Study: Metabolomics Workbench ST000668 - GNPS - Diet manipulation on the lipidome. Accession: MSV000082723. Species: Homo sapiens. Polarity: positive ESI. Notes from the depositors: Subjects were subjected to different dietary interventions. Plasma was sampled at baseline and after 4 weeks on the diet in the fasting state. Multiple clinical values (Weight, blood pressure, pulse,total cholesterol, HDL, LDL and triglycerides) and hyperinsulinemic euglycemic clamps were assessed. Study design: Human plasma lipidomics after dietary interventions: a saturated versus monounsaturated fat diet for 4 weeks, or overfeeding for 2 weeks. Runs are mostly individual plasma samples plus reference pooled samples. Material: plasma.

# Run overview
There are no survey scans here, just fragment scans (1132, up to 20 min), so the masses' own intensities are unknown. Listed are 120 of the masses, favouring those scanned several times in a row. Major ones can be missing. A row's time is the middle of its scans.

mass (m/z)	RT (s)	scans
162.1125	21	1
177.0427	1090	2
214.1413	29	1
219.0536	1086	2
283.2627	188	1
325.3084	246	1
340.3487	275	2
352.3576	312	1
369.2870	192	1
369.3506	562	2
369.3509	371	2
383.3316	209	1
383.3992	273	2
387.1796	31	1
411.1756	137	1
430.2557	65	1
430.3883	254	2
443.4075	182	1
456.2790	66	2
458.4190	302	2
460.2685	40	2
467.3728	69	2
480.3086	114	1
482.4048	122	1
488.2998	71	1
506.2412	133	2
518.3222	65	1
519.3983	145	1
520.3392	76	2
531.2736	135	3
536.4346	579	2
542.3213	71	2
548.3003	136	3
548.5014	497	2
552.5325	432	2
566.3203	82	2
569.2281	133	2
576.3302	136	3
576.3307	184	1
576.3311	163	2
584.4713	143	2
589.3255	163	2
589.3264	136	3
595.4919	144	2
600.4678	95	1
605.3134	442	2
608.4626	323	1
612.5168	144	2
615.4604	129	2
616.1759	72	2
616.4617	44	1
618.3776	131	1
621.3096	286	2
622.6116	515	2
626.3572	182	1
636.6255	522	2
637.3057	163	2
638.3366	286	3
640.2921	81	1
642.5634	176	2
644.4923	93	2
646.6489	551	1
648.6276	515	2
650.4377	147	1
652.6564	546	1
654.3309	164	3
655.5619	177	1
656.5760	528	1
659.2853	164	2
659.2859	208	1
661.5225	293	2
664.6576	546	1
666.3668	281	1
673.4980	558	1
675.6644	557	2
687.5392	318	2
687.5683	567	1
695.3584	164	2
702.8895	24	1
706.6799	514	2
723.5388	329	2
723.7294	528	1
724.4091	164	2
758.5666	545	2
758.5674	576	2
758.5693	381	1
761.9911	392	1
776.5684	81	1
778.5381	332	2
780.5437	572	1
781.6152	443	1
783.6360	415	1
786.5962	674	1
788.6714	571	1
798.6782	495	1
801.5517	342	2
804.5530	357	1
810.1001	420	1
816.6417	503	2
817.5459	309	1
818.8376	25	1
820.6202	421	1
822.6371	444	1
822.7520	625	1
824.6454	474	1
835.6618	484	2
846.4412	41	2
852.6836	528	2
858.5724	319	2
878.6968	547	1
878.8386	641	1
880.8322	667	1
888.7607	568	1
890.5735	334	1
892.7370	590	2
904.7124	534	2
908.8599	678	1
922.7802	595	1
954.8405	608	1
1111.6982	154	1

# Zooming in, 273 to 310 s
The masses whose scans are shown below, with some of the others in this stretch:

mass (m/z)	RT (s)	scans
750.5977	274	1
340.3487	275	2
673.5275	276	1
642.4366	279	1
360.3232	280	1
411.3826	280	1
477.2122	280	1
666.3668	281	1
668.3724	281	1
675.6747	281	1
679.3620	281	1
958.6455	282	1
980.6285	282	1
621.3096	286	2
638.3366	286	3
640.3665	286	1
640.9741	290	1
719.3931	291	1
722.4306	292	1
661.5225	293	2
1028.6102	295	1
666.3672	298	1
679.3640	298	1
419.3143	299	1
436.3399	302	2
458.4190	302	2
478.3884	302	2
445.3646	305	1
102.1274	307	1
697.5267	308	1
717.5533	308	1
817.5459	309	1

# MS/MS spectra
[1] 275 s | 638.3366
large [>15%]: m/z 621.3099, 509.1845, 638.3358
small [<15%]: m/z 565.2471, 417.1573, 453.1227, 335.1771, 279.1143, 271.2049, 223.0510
Best ion formula, uncertain: C33H54NO7P2+.
Possible structures for C33H50O7P2 [M+NH4]+ (probability): CC(C)(C)c1ccc(OP2OCC3(CO2)COP(=O)(Oc2ccc(C(C)(C)C)cc2C(C)(C)C)OC3)c(C(C)(C)C)c1 (39%); none of these (61%)
Annotated peaks: m/z 638.3358 precursor; m/z 621.3099 C33H51O7P2+; m/z 565.2471 C29H43O7P2+; m/z 509.1845 C25H35O7P2+; m/z 453.1227 C21H27O7P2+; m/z 417.1573 C19H31O6P2+

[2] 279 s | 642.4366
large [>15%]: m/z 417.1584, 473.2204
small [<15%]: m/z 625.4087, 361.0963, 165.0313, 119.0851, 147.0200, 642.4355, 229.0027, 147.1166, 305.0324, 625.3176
Mass differences fit NH3 to 625.4087. Small ions: 119.0851 C9H11+.

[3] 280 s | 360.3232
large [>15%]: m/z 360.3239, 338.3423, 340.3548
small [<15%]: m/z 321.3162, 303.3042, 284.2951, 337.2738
Best ion formula, uncertain: C22H43NNaO+.

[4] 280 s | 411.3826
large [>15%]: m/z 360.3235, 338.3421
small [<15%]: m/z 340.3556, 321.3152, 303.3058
Best ion formula, uncertain: C26H51O3+. A better scan would help confirm this. Much of the strong signal is not assigned to this ion.

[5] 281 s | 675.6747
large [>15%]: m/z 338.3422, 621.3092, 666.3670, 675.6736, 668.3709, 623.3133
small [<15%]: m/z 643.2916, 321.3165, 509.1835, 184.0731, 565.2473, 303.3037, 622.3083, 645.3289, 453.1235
The ion is C44H87N2O2+.

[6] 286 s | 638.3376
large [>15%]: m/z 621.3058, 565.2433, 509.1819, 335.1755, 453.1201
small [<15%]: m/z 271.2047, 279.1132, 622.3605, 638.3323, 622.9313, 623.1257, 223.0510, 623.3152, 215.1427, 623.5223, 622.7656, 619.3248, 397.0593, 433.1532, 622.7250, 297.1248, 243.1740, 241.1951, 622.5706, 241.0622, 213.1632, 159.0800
Best ion formula, uncertain: C33H54NO7P2+.
Possible structures for C33H50O7P2 [M+NH4]+ (probability): CC(C)(C)c1ccc(OP2OCC3(CO2)COP(=O)(Oc2ccc(C(C)(C)C)cc2C(C)(C)C)OC3)c(C(C)(C)C)c1 (39%); none of these (61%)
Annotated peaks: m/z 638.3323 precursor; m/z 621.3058 C33H51O7P2+; m/z 565.2433 C29H43O7P2+; m/z 509.1819 C25H35O7P2+; m/z 453.1201 C21H27O7P2+; m/z 433.1532 C19H31O7P2+; m/z 397.0593 C17H19O7P2+; m/z 271.2047 C19H27O+; m/z 223.0510 C11H12O3P+; m/z 215.1427 C15H19O+

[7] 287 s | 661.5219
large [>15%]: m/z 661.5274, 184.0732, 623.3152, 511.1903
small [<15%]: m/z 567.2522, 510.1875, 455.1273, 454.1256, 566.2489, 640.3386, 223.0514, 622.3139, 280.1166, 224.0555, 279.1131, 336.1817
The ion is C36H74N2O6P+. A better scan would help confirm this.

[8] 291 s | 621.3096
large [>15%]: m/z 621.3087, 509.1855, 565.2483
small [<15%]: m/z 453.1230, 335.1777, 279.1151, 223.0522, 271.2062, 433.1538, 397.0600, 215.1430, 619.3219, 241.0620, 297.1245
Ion C33H51O7P2+, likely [M+H]+ of C33H50O7P2; structure open. Likely class: Benzene and substituted derivatives.
Annotated peaks: m/z 621.3087 precursor; m/z 565.2483 C29H43O7P2+; m/z 509.1855 C25H35O7P2+; m/z 453.1230 C21H27O7P2+; m/z 433.1538 C19H31O7P2+; m/z 397.0600 C17H19O7P2+; m/z 271.2062 C19H27O+; m/z 223.0522 C11H12O3P+; m/z 215.1430 C15H19O+

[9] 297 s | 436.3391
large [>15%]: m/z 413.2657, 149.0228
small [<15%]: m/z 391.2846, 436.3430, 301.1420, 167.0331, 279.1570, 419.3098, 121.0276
The ion is C26H46NO4+. A better scan would help confirm this. Much of the strong signal is not assigned to this ion.

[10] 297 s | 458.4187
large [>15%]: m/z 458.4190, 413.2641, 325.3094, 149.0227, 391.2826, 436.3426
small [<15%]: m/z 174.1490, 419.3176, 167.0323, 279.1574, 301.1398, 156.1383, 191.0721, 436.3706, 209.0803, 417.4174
Best ion formula, uncertain: C27H56NO4+. A better scan would help confirm this.

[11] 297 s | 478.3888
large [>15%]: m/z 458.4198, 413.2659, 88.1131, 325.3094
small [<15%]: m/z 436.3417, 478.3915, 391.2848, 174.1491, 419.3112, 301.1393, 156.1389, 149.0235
Best ion formula, uncertain: C29H52NO4+. A better scan would help confirm this. Much of the strong signal is not assigned to this ion.

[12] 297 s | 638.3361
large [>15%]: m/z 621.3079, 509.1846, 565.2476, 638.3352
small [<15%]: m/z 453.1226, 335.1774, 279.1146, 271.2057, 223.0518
Comes out with scan 8, and together they fit one molecule, C33H50O7P2, as [M+H]+ there and [M+NH4]+ here. So this ion is probably C33H54NO7P2+.
Possible structures for C33H50O7P2 [M+NH4]+ (probability): CC(C)(C)c1ccc(OP2OCC3(CO2)COP(=O)(Oc2ccc(C(C)(C)C)cc2C(C)(C)C)OC3)c(C(C)(C)C)c1 (39%); none of these (61%)
Annotated peaks: m/z 638.3352 precursor; m/z 621.3079 C33H51O7P2+; m/z 565.2476 C29H43O7P2+; m/z 509.1846 C25H35O7P2+; m/z 453.1226 C21H27O7P2+; m/z 271.2057 C19H27O+; m/z 223.0518 C11H12O3P+

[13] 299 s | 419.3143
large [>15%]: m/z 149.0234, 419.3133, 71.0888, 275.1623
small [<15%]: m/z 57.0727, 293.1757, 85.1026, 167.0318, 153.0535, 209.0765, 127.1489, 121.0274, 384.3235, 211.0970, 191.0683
[M+H]+ of C26H42O4; probably Diisononyl phthalate, CC(C)CCCCCCOC(=O)c1ccccc1C(=O)OCCCCCCC(C)C or a near isomer. Likely class: Benzene and substituted derivatives.
Annotated peaks: m/z 419.3133 precursor; m/z 293.1757 C17H25O4+; m/z 275.1623 C17H23O3+; m/z 153.0535 C8H9O3+; m/z 149.0234 C8H5O3+

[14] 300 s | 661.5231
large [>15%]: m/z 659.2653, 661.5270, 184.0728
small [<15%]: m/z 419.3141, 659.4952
Best ion formula, uncertain: C36H74N2O6P+. Much of the strong signal is not assigned to this ion.

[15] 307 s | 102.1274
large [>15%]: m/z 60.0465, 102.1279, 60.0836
Best ion formula, uncertain: C6H16N+. Much of the strong signal is not assigned to this ion.

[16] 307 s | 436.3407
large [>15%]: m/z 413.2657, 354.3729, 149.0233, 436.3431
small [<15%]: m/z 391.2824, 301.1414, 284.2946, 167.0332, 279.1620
The ion is C26H46NO4+. A better scan would help confirm this. Much of the strong signal is not assigned to this ion.

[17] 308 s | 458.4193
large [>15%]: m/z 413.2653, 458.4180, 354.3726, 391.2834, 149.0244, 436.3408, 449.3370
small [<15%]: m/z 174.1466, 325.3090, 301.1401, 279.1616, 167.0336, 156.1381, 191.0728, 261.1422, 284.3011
The ion is C27H56NO4+. A better scan would help confirm this. Much of the strong signal is not assigned to this ion.

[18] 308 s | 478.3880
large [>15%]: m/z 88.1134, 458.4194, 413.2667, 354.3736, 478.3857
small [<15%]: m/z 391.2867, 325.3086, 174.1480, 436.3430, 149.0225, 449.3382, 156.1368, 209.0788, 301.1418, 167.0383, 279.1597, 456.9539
Best ion formula, uncertain: C29H52NO4+. A better scan would help confirm this.

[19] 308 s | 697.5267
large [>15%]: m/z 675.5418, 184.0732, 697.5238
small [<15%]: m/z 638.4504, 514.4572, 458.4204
Best ion formula, uncertain: C37H75N2NaO6P+. A better scan would help confirm this.

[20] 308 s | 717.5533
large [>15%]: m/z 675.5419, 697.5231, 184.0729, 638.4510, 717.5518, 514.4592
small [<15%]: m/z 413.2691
Best ion formula, uncertain: C39H78N2O7P+. A better scan would help confirm this.

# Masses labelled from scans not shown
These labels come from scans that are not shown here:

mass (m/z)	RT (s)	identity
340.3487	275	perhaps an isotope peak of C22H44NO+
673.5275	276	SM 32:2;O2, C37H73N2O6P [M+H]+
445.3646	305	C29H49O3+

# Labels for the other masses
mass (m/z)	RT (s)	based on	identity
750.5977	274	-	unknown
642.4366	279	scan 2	unknown
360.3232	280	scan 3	tentatively C22H43NNaO+
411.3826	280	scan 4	tentatively C26H51O3+ (the spectrum may be mixed)
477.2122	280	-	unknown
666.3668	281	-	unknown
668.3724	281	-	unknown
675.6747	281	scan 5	probably C44H87N2O2+
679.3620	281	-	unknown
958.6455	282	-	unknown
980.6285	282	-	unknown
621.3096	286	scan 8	probably C33H50O7P2 [M+H]+
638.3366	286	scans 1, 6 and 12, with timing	probably [M+NH4]+ of the molecule that gives 621.3096 (C33H50O7P2)
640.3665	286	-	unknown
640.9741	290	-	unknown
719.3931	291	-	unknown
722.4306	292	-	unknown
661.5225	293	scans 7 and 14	probably C36H74N2O6P+
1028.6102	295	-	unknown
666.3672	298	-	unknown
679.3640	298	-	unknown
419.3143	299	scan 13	likely Diisononyl phthalate or an isomer, C26H42O4 [M+H]+, usually a lab contaminant
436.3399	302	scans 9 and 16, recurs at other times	probably C26H46NO4+ (the spectrum may be mixed) (perhaps background, or a peak's tail)
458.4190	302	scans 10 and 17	tentatively C27H56NO4+
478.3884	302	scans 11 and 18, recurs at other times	tentatively C29H52NO4+ (the spectrum may be mixed) (perhaps background, or a peak's tail)
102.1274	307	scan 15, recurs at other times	tentatively C6H16N+ (the spectrum may be mixed) (perhaps background, or a peak's tail)
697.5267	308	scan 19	tentatively C37H75N2NaO6P+
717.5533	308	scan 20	tentatively C39H78N2O7P+
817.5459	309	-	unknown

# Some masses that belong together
- At 286 s, 2 masses probably come from one molecule, C33H50O7P2: 621.3096 [M+H]+ and 638.3366 [M+NH4]+.